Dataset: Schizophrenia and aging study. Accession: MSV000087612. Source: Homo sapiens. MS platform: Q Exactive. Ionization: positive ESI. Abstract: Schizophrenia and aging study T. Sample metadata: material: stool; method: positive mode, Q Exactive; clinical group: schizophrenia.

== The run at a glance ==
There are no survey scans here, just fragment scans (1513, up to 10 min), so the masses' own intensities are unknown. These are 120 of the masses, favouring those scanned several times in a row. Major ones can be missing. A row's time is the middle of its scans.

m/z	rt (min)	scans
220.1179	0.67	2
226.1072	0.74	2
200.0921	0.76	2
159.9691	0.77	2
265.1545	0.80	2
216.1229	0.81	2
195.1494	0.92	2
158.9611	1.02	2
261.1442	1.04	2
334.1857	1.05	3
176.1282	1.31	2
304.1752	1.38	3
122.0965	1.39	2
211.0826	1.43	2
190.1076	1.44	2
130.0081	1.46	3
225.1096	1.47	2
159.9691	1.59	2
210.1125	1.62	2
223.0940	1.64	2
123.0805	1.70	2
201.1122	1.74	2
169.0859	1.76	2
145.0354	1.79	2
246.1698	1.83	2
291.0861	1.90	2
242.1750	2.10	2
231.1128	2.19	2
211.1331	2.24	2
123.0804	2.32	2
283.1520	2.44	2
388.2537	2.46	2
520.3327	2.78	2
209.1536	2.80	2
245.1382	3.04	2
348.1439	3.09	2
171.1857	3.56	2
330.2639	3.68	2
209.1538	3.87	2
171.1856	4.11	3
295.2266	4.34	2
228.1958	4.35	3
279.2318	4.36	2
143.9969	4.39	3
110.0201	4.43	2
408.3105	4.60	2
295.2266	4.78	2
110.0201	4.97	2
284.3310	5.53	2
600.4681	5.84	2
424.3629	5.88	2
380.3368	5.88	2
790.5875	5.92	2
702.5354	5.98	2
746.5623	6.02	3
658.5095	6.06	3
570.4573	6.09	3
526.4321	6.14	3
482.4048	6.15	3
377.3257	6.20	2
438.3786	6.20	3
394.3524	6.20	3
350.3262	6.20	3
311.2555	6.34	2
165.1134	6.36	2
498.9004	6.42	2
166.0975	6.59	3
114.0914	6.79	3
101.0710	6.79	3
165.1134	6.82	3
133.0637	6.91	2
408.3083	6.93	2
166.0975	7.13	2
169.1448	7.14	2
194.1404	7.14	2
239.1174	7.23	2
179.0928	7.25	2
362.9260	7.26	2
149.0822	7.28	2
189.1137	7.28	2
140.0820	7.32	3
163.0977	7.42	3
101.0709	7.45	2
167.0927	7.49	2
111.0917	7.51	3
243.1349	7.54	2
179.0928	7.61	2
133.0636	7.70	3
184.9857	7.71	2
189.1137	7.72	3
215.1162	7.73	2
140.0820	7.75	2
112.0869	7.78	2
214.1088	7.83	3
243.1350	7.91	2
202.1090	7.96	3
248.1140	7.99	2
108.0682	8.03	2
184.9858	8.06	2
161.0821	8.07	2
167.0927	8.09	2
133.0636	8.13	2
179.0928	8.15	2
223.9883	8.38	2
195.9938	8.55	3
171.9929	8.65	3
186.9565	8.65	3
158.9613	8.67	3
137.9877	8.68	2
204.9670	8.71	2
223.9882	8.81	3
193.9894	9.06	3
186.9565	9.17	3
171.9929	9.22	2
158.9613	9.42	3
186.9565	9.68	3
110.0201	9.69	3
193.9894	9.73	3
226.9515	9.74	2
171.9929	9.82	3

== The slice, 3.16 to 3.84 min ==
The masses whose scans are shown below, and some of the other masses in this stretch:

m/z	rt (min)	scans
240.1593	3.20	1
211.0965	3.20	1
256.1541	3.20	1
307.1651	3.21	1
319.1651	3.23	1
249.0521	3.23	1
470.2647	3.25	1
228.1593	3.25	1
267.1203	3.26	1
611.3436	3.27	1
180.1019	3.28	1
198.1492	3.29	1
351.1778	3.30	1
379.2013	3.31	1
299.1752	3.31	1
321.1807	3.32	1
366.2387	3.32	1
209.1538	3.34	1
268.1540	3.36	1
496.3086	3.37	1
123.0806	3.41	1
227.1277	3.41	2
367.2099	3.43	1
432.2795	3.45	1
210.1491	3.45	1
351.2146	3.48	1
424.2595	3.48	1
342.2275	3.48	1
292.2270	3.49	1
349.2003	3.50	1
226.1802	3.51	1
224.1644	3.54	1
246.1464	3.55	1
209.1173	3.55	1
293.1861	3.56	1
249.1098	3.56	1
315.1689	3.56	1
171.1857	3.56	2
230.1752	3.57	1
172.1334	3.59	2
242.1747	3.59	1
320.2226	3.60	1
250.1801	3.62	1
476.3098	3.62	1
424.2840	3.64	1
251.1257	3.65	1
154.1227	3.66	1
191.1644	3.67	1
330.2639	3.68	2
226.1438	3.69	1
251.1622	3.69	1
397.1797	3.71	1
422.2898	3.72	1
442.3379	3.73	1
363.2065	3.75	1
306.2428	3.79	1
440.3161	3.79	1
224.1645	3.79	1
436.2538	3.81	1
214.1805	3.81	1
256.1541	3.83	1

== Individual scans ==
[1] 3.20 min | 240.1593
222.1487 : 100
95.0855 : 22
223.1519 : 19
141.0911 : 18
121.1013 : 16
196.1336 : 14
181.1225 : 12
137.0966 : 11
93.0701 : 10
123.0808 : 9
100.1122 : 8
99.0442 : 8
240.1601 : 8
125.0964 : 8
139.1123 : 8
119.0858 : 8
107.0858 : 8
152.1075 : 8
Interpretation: The ion is C13H22NO3+.
Assigned peaks: 93.0701 = C7H9+ loss of C6H13NO3 | 95.0855 = C7H11+ loss of C6H11NO3 | 99.0442 = C5H7O2+ loss of C8H15NO | 100.1122 = C6H14N+ loss of C7H8O3 | 107.0858 = C8H11+ loss of C5H11NO3 | 119.0858 = C9H11+ loss of C4H11NO3 | 121.1013 = C9H13+ loss of C4H9NO3 | 123.0808 = C8H11O+ loss of C5H11NO2 | 125.0964 = C8H13O+ loss of C5H9NO2 | 137.0966 = C9H13O+ loss of C4H9NO2 | 139.1123 = C9H15O+ loss of C4H7NO2 | 141.0911 = C8H13O2+ loss of C5H9NO | 152.1075 = C9H14NO+ loss of C4H8O2 | 181.1225 = C11H17O2+ loss of C2H5NO | 196.1336 = C11H18NO2+ loss of C2H4O | 222.1487 = C13H20NO2+ loss of H2O | 240.1601 = precursor

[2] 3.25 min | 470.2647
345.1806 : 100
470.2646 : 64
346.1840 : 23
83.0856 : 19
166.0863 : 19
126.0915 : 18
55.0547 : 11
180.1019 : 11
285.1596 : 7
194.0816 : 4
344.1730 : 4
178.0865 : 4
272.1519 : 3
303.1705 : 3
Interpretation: The ion is C26H36N3O5+. Possibly formed in the source.
Assigned peaks: 55.0547 = C4H7+ | 83.0856 = C6H11+ | 126.0915 = C7H12NO+ | 166.0863 = C9H12NO2+ | 180.1019 = C10H14NO2+ | 194.0816 = C10H12NO3+ | 285.1596 = C17H21N2O2+ loss of C9H15NO3 | 345.1806 = C19H25N2O4+ loss of C7H11NO | 470.2646 = precursor

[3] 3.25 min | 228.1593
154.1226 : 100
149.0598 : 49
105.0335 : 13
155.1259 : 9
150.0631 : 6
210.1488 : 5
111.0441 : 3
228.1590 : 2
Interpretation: C12H22NO3+; most likely C12H21NO3 as [M+H]+. No structure assigned.
Assigned peaks: 105.0335 = C7H5O+ | 154.1226 = C9H16NO+ loss of C3H6O2 | 210.1488 = C12H20NO2+ loss of H2O | 228.1590 = precursor
Candidates for C12H21NO3 [M+H]+, with the chance of each: 2-[1-[(propanoylamino)methyl]cyclohexyl]acetic acid, CCC(=O)NCC1(CC(=O)O)CCCCC1, p=41% | none of these, p=59%

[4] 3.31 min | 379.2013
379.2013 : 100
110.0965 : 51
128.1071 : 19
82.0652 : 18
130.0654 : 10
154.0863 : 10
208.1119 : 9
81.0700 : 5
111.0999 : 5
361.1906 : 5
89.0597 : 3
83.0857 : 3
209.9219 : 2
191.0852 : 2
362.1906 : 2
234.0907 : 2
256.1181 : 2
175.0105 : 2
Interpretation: C23H27N2O3+; most likely C23H26N2O3 as [M+H]+. No structure assigned.
Assigned peaks: 81.0700 = C6H9+ | 82.0652 = C5H8N+ | 83.0857 = C6H11+ | 110.0965 = C7H12N+ | 128.1071 = C7H14NO+ | 130.0654 = C9H8N+ | 154.0863 = C8H12NO2+ | 208.1119 = C15H14N+ loss of C8H13NO3 | 361.1906 = C23H25N2O2+ loss of H2O | 379.2013 = precursor
Candidates for C23H26N2O3 [M+H]+, with the chance of each: 4R-Hydroxy solifenacin, O=C(OC1CN2CCC1CC2)N1CC(O)c2ccccc2C1c1ccccc1, p=44% | O=C(OC1CC2CCN1CC2)N1CC(O)c2ccccc2C1c1ccccc1, p=7% | O=C(OC1CN2CCC1CC2)N1CCc2ccccc2C1(O)c1ccccc1, p=6% | none of these, p=43%

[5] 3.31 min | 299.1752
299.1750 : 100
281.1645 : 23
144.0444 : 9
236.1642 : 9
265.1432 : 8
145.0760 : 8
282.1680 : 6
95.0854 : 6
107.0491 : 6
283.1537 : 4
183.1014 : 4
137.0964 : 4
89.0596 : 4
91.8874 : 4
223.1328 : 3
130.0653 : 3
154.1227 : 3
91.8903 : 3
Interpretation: Ion formula probably C18H23N2O2+.
Assigned peaks: 95.0854 = C7H11+ | 107.0491 = C7H7O+ loss of C11H16N2O | 130.0653 = C9H8N+ loss of C9H15NO2 | 137.0964 = C9H13O+ loss of C9H10N2O | 144.0444 = C9H6NO+ loss of C9H17NO | 145.0760 = C9H9N2+ loss of C9H14O2 | 154.1227 = C9H16NO+ loss of C9H7NO | 281.1645 = C18H21N2O+ loss of H2O | 299.1750 = precursor

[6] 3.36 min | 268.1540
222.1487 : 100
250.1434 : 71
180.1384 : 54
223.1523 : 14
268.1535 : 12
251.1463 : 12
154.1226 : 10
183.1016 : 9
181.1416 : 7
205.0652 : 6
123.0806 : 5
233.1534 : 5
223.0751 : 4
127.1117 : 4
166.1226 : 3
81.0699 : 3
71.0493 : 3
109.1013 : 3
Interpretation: C14H22NO4+; most likely C14H21NO4 as [M+H]+. No structure assigned.
Assigned peaks: 123.0806 = C8H11O+ loss of C6H11NO3 | 154.1226 = C9H16NO+ loss of C5H6O3 | 180.1384 = C11H18NO+ loss of C3H4O3 | 183.1016 = C10H15O3+ loss of C4H7NO | 222.1487 = C13H20NO2+ loss of CH2O2 | 250.1434 = C14H20NO3+ loss of H2O | 268.1535 = precursor

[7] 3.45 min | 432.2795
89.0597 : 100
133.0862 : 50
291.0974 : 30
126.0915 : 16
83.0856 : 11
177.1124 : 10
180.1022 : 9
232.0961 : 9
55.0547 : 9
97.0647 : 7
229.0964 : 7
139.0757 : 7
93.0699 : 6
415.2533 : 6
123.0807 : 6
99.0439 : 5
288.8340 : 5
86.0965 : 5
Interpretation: Low-mass fragments fit 139.0757 C8H11O2+, 133.0862 C6H13O3+, 126.0915 C7H12NO+, 123.0807 C8H11O+, 99.0439 C5H7O2+, 97.0647 C6H9O+, 93.0699 C7H9+, 89.0597 C4H9O2+, 83.0856 C6H11+, 55.0547 C4H7+.

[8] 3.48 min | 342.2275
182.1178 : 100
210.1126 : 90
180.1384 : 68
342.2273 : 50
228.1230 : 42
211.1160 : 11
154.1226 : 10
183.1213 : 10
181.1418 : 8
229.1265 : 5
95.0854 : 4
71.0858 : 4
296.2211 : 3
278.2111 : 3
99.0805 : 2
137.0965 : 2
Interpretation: C18H32NO5+; most likely C18H31NO5 as [M+H]+. No structure assigned.
Assigned peaks: 154.1226 = C9H16NO+ loss of C9H16O4 | 180.1384 = C11H18NO+ loss of C7H14O4 | 182.1178 = C10H16NO2+ loss of C8H16O3 | 210.1126 = C11H16NO3+ loss of C7H16O2 | 228.1230 = C11H18NO4+ loss of C7H14O | 342.2273 = precursor

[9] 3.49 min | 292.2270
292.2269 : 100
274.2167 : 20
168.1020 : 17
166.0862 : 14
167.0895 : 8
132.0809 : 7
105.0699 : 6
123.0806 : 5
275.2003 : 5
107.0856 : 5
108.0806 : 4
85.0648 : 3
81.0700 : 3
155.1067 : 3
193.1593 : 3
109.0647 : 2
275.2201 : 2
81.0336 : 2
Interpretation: The ion is C18H30NO2+.
Assigned peaks: 81.0336 = C5H5O+ | 81.0700 = C6H9+ | 85.0648 = C5H9O+ | 105.0699 = C8H9+ loss of C10H21NO2 | 107.0856 = C8H11+ loss of C10H19NO2 | 108.0806 = C7H10N+ loss of C11H20O2 | 109.0647 = C7H9O+ loss of C11H21NO | 123.0806 = C8H11O+ loss of C10H19NO | 132.0809 = C9H10N+ loss of C9H20O2 | 155.1067 = C9H15O2+ loss of C9H15N | 166.0862 = C9H12NO2+ loss of C9H18 | 168.1020 = C9H14NO2+ loss of C9H16 | 193.1593 = C13H21O+ loss of C5H9NO | 274.2167 = C18H28NO+ loss of H2O | 275.2003 = C18H27O2+ loss of NH3 | 292.2269 = precursor

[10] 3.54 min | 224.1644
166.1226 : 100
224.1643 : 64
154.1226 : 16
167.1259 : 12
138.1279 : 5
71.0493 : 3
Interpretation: [M+H]+ of C13H21NO2; best candidate, uncertain: 2-(3-oxobutyl)-2-azaspiro[4.5]decan-3-one, CC(=O)CCN1CC2(CCCCC2)CC1=O.
Assigned peaks: 138.1279 = C9H16N+ loss of C4H6O2 | 154.1226 = C9H16NO+ loss of C4H6O | 166.1226 = C10H16NO+ loss of C3H6O | 224.1643 = precursor
Candidates for C13H21NO2 [M+H]+, with the chance of each: 2-(3-oxobutyl)-2-azaspiro[4.5]decan-3-one, CC(=O)CCN1CC2(CCCCC2)CC1=O, p=56% | none of these, p=44%

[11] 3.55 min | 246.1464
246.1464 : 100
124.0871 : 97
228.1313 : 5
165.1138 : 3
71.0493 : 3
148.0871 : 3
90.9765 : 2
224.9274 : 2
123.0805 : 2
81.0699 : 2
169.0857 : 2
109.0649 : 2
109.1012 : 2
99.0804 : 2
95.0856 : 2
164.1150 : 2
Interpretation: Comes out with scan 10, and the two masses fit one molecule, C13H21NO2, as [M+H]+ there and [M+Na]+ here. That would make the ion C13H21NNaO2+.

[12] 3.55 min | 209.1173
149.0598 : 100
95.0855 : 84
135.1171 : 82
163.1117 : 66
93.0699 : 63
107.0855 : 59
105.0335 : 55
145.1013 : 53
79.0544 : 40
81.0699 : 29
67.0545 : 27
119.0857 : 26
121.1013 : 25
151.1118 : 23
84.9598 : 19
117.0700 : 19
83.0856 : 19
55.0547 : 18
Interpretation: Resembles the [M+H]+ spectrum of Dihydroactinidiolide (CC1(C)CCCC2(C)OC(=O)C=C12, m/z 181.1223); the precursor differs by +CO. Formula C12H16O3, [M+H]+. The link is tentative.
Assigned peaks: 55.0547 = C4H7+ loss of C8H10O3 | 67.0545 = C5H7+ loss of C7H10O3 | 79.0544 = C6H7+ loss of C6H10O3 | 81.0699 = C6H9+ loss of C6H8O3 | 93.0699 = C7H9+ loss of C5H8O3 | 95.0855 = C7H11+ loss of C5H6O3 | 105.0335 = C7H5O+ loss of C5H12O2 | 107.0855 = C8H11+ loss of C4H6O3 | 117.0700 = C9H9+ loss of C3H8O3 | 119.0857 = C9H11+ loss of C3H6O3 | 121.1013 = C9H13+ loss of C3H4O3 | 135.1171 = C10H15+ loss of C2H2O3 | 145.1013 = C11H13+ loss of CH2O2 + H2O | 149.0598 = C9H9O2+ loss of C3H8O | 163.1117 = C11H15O+ loss of CH2O2

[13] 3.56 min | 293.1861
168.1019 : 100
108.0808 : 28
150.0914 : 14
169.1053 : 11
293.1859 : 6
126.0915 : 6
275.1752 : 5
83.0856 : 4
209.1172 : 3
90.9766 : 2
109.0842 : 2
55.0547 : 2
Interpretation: The ion is C16H25N2O3+.
Assigned peaks: 108.0808 = C7H10N+ loss of C9H15NO3 | 126.0915 = C7H12NO+ loss of C9H13NO2 | 150.0914 = C9H12NO+ loss of C7H13NO2 | 168.1019 = C9H14NO2+ loss of C7H11NO | 275.1752 = C16H23N2O2+ loss of H2O | 293.1859 = precursor

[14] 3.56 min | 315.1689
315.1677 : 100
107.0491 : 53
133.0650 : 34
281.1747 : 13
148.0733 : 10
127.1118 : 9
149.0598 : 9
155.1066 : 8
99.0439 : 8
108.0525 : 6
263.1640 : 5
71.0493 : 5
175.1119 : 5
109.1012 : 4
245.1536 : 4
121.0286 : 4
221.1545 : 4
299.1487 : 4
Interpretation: Ion formula probably C16H24N2NaO3+. This ion alone may not settle the call.
Assigned peaks: 71.0493 = C4H7O+ | 99.0439 = C5H7O2+ | 107.0491 = C7H7O+ | 109.1012 = C8H13+ | 121.0286 = C7H5O2+ loss of C9H19N2NaO | 127.1118 = C8H15O+ loss of C8H9N2NaO2 | 133.0650 = C9H9O+ loss of C7H15N2NaO2 | 148.0733 = C7H11NNaO+ loss of C9H13NO2 | 149.0598 = C9H9O2+ loss of C7H15N2NaO | 155.1066 = C9H15O2+ loss of C7H9N2NaO | 175.1119 = C12H15O+ loss of C4H9N2NaO2 | 221.1545 = C14H21O2+ loss of C2H3N2NaO | 245.1536 = C16H21O2+ loss of H3N2NaO | 263.1640 = C16H23O3+ loss of HN2Na | 315.1677 = precursor

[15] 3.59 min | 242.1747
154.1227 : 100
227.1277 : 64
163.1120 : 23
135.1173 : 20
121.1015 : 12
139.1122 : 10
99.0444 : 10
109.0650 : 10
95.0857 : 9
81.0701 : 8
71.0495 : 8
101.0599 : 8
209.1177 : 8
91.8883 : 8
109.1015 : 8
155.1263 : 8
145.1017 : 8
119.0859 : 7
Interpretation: The ion is C13H24NO3+.
Assigned peaks: 71.0495 = C4H7O+ loss of C9H17NO2 | 81.0701 = C6H9+ loss of C7H15NO3 | 95.0857 = C7H11+ loss of C6H13NO3 | 99.0444 = C5H7O2+ loss of C8H17NO | 101.0599 = C5H9O2+ loss of C8H15NO | 109.0650 = C7H9O+ loss of C6H15NO2 | 109.1015 = C8H13+ loss of C5H11NO3 | 119.0859 = C9H11+ | 121.1015 = C9H13+ loss of C4H11NO3 | 135.1173 = C10H15+ loss of C3H9NO3 | 139.1122 = C9H15O+ loss of C4H9NO2 | 145.1017 = C11H13+ | 154.1227 = C9H16NO+ loss of C4H8O2 | 163.1120 = C11H15O+
Candidates for C13H23NO3 [M+H]+, with the chance of each: 2-[1-[(butanoylamino)methyl]cyclohexyl]acetic acid, CCCC(=O)NCC1(CC(=O)O)CCCCC1, p=21% | none of these, p=79%

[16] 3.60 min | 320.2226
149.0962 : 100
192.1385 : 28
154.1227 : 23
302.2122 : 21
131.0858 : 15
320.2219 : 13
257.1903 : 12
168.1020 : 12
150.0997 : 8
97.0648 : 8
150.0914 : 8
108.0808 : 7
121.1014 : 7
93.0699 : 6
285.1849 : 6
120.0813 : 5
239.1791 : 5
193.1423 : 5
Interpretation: Ion formula probably C19H30NO3+. This scan alone may not settle the call.
Assigned peaks: 93.0699 = C7H9+ | 97.0648 = C6H9O+ | 108.0808 = C7H10N+ | 120.0813 = C8H10N+ | 121.1014 = C9H13+ loss of C10H17NO3 | 131.0858 = C10H11+ loss of C9H19NO3 | 149.0962 = C10H13O+ loss of C9H17NO2 | 150.0914 = C9H12NO+ loss of C10H18O2 | 154.1227 = C9H16NO+ loss of C10H14O2 | 168.1020 = C9H14NO2+ loss of C10H16O | 192.1385 = C12H18NO+ loss of C7H12O2 | 239.1791 = C18H23+ | 257.1903 = C18H25O+ loss of CH5NO2 | 285.1849 = C19H25O2+ loss of H2O + NH3 | 302.2122 = C19H28NO2+ loss of H2O | 320.2219 = precursor

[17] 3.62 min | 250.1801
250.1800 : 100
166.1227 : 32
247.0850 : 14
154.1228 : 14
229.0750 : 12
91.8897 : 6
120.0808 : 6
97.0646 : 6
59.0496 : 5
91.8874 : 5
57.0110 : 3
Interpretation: Ion formula probably C15H24NO2+.
Assigned peaks: 59.0496 = C3H7O+ loss of C12H17NO | 97.0646 = C6H9O+ loss of C9H15NO | 120.0808 = C8H10N+ loss of C7H14O2 | 154.1228 = C9H16NO+ loss of C6H8O | 166.1227 = C10H16NO+ loss of C5H8O | 250.1800 = precursor

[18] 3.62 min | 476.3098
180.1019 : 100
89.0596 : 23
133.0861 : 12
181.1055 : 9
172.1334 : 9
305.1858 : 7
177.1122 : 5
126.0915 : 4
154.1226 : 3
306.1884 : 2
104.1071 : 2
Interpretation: Ion formula probably C26H42N3O5+.
Assigned peaks: 172.1334 = C9H18NO2+ | 180.1019 = C10H14NO2+ | 305.1858 = C17H25N2O3+ loss of C9H17NO2

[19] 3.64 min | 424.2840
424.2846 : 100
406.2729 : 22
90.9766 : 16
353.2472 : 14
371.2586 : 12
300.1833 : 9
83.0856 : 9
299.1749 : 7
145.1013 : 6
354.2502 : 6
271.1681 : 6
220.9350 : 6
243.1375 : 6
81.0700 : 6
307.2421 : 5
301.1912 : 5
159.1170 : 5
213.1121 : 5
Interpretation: Ion formula probably C27H38NO3+.

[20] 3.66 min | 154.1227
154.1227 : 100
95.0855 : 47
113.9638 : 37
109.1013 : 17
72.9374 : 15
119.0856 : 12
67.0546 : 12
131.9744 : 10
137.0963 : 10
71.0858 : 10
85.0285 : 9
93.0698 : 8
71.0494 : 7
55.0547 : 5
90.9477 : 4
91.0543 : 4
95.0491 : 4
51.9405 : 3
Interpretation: Ion formula probably C9H16NO+.
Assigned peaks: 55.0547 = C4H7+ loss of C5H9NO | 67.0546 = C5H7+ loss of C4H9NO | 71.0494 = C4H7O+ loss of C5H9N | 71.0858 = C5H11+ loss of C4H5NO | 91.0543 = C7H7+ | 93.0698 = C7H9+ loss of C2H7NO | 95.0491 = C6H7O+ loss of C3H9N | 95.0855 = C7H11+ loss of C2H5NO | 109.1013 = C8H13+ loss of CH3NO | 119.0856 = C9H11+ loss of H2O + NH3 | 137.0963 = C9H13O+ loss of NH3 | 154.1227 = precursor

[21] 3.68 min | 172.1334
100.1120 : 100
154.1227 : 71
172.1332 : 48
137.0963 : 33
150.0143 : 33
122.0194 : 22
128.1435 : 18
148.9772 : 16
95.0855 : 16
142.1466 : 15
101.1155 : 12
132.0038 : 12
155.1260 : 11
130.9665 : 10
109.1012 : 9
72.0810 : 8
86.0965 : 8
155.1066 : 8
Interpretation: Likely gabapentin, NCC1(CC(=O)O)CCCCC1 (C9H17NO2, [M+H]+).
Assigned peaks: 72.0810 = C4H10N+ loss of C5H8O2 | 86.0965 = C5H12N+ loss of C4H6O2 | 95.0855 = C7H11+ loss of C2H7NO2 | 100.1120 = C6H14N+ loss of C3H4O2 | 109.1012 = C8H13+ loss of CH5NO2 | 128.1435 = C8H18N+ loss of CO2 | 137.0963 = C9H13O+ loss of H2O + NH3 | 154.1227 = C9H16NO+ loss of H2O | 155.1066 = C9H15O2+ loss of NH3 | 172.1332 = precursor
Candidates for C9H17NO2 [M+H]+, with the chance of each: gabapentin, NCC1(CC(=O)O)CCCCC1, p=89% | none of these, p=11%

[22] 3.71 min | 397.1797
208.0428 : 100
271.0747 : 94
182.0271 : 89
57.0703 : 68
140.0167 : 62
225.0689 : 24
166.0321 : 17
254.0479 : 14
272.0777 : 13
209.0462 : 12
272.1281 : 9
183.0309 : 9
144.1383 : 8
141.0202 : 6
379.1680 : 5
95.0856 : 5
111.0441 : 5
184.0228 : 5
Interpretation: Low-mass fragments fit 144.1383 C8H18NO+, 95.0856 C7H11+, 57.0703 C4H9+.

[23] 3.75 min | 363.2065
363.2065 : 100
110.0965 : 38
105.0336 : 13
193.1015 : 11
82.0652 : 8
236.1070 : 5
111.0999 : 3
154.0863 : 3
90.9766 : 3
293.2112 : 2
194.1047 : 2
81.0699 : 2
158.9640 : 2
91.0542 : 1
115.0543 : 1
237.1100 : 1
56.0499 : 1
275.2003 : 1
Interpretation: C23H26N2O2, seen as [M+H]+. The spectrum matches Solifenacin, O=C(OC1CN2CCC1CC2)N1CCc2ccccc2C1c1ccccc1 (MSI level 2).
Assigned peaks: 56.0499 = C3H6N+ | 81.0699 = C6H9+ | 82.0652 = C5H8N+ | 91.0542 = C7H7+ benzyl/tropylium | 105.0336 = C7H5O+ | 110.0965 = C7H12N+ (piece *C1CN2CCC1CC2) | 115.0543 = C9H7+ | 154.0863 = C8H12NO2+ (piece *C(=O)OC1CN2CCC1CC2) | 193.1015 = C15H13+ loss of C8H14N2O2 | 236.1070 = C16H14NO+ (piece *C(=O)N1CCc2ccccc2C1c1ccccc1) | 363.2065 = precursor

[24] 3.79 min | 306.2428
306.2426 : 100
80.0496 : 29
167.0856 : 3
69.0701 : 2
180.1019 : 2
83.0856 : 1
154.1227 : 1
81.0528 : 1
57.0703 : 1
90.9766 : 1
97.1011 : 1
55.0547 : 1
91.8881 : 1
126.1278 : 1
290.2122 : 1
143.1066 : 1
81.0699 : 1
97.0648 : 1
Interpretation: The ion is C19H32NO2+.
Assigned peaks: 69.0701 = C5H9+ | 80.0496 = C5H6N+ | 83.0856 = C6H11+ | 154.1227 = C9H16NO+ loss of C10H16O | 167.0856 = C13H11+ | 180.1019 = C10H14NO2+ loss of C9H18 | 306.2426 = precursor

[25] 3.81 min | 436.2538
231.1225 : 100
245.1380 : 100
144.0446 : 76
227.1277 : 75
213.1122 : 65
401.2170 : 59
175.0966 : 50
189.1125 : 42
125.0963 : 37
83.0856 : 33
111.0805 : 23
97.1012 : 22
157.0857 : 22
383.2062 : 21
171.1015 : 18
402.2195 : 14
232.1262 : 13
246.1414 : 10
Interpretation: The ion is C20H38NO9+.
Assigned peaks: 83.0856 = C6H11+ | 97.1012 = C7H13+ | 111.0805 = C7H11O+ | 125.0963 = C8H13O+ | 157.0857 = C8H13O3+ | 171.1015 = C9H15O3+ | 175.0966 = C8H15O4+ | 189.1125 = C9H17O4+ | 213.1122 = C11H17O4+ | 227.1277 = C12H19O4+ | 231.1225 = C11H19O5+ | 245.1380 = C12H21O5+ loss of C8H17NO4 | 383.2062 = C20H31O7+ loss of 2 H2O + NH3 | 401.2170 = C20H33O8+ loss of H2O + NH3

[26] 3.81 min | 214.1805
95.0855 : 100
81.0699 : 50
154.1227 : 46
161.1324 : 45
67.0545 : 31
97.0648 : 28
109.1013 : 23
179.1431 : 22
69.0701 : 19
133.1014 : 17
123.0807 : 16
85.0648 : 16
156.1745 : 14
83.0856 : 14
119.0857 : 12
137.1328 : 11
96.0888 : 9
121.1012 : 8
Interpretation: The ion is C12H24NO2+.
Assigned peaks: 67.0545 = C5H7+ loss of C7H17NO2 | 69.0701 = C5H9+ loss of C7H15NO2 | 81.0699 = C6H9+ loss of C6H15NO2 | 83.0856 = C6H11+ loss of C6H13NO2 | 85.0648 = C5H9O+ loss of C7H15NO | 95.0855 = C7H11+ loss of C5H13NO2 | 97.0648 = C6H9O+ loss of C6H15NO | 109.1013 = C8H13+ loss of C4H11NO2 | 119.0857 = C9H11+ | 121.1012 = C9H13+ | 133.1014 = C10H13+ | 137.1328 = C10H17+ loss of C2H7NO2 | 154.1227 = C9H16NO+ loss of C3H8O | 156.1745 = C10H22N+ loss of C2H2O2 | 161.1324 = C12H17+ loss of 2 H2O + NH3 | 179.1431 = C12H19O+ loss of H2O + NH3

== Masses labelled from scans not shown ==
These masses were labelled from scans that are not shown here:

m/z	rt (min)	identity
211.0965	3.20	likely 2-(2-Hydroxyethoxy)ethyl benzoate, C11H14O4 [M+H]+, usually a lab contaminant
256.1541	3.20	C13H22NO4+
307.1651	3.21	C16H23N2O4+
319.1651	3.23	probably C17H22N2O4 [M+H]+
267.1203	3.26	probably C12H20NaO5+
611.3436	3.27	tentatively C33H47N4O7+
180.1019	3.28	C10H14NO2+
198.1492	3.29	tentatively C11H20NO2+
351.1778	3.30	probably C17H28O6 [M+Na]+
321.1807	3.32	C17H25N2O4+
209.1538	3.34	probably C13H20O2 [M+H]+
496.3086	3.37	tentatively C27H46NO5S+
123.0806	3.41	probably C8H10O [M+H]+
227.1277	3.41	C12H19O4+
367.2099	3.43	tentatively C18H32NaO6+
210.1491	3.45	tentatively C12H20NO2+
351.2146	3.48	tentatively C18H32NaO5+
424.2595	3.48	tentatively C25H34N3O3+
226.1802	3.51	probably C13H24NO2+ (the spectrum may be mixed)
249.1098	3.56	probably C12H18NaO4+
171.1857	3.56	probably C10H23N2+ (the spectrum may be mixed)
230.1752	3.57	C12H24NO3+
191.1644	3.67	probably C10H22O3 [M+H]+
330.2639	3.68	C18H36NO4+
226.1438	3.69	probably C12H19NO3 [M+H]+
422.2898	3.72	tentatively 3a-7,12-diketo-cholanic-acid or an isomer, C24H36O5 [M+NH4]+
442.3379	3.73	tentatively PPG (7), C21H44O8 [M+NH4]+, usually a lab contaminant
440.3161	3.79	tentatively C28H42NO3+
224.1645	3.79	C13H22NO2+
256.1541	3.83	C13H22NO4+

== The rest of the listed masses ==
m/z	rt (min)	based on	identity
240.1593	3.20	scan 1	C13H22NO3+
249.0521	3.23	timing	probably [M+K]+ of the molecule that gives 211.0965 (likely 2-(2-Hydroxyethoxy)ethyl benzoate), usually a lab contaminant
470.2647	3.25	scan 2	probably C26H36N3O5+
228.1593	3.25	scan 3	probably C12H21NO3 [M+H]+
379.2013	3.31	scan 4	probably C23H26N2O3 [M+H]+
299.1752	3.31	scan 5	tentatively C18H23N2O2+
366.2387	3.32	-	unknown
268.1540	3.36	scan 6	probably C14H21NO4 [M+H]+
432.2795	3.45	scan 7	unknown
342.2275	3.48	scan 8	probably C18H31NO5 [M+H]+
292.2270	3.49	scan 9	C18H30NO2+
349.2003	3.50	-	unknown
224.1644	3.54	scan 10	tentatively 2-(3-oxobutyl)-2-azaspiro[4.5]decan-3-one, C13H21NO2 [M+H]+
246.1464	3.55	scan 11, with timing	probably [M+Na]+ of the molecule that gives 224.1644 (tentatively 2-(3-oxobutyl)-2-azaspiro[4.5]decan-3-one)
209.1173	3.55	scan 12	probably C12H16O3 [M+H]+
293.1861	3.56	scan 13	C16H25N2O3+
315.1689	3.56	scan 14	tentatively C16H24N2NaO3+
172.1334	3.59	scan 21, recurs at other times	likely gabapentin, C9H17NO2 [M+H]+ (perhaps background, or a peak's tail)
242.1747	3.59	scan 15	C13H24NO3+
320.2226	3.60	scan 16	tentatively C19H30NO3+
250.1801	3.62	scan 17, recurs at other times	tentatively C15H24NO2+ (perhaps background, or a peak's tail)
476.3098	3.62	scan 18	tentatively C26H42N3O5+
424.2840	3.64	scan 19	tentatively C27H38NO3+
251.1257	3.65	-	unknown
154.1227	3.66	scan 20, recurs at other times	tentatively C9H16NO+ (perhaps background, or a peak's tail)
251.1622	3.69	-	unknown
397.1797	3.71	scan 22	unknown
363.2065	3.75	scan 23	putatively Solifenacin, C23H26N2O2 [M+H]+
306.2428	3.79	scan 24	C19H32NO2+
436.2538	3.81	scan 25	C20H38NO9+
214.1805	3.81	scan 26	C12H24NO2+

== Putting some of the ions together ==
- At 3.20 min, 2 masses probably come from one molecule, likely 2-(2-Hydroxyethoxy)ethyl benzoate (C11H14O4), usually a lab contaminant: 211.0965 [M+H]+ and 249.0521 [M+K]+.
- At 3.54 min, 2 masses probably come from one molecule, tentatively 2-(3-oxobutyl)-2-azaspiro[4.5]decan-3-one (C13H21NO2): 224.1644 [M+H]+ and 246.1464 [M+Na]+.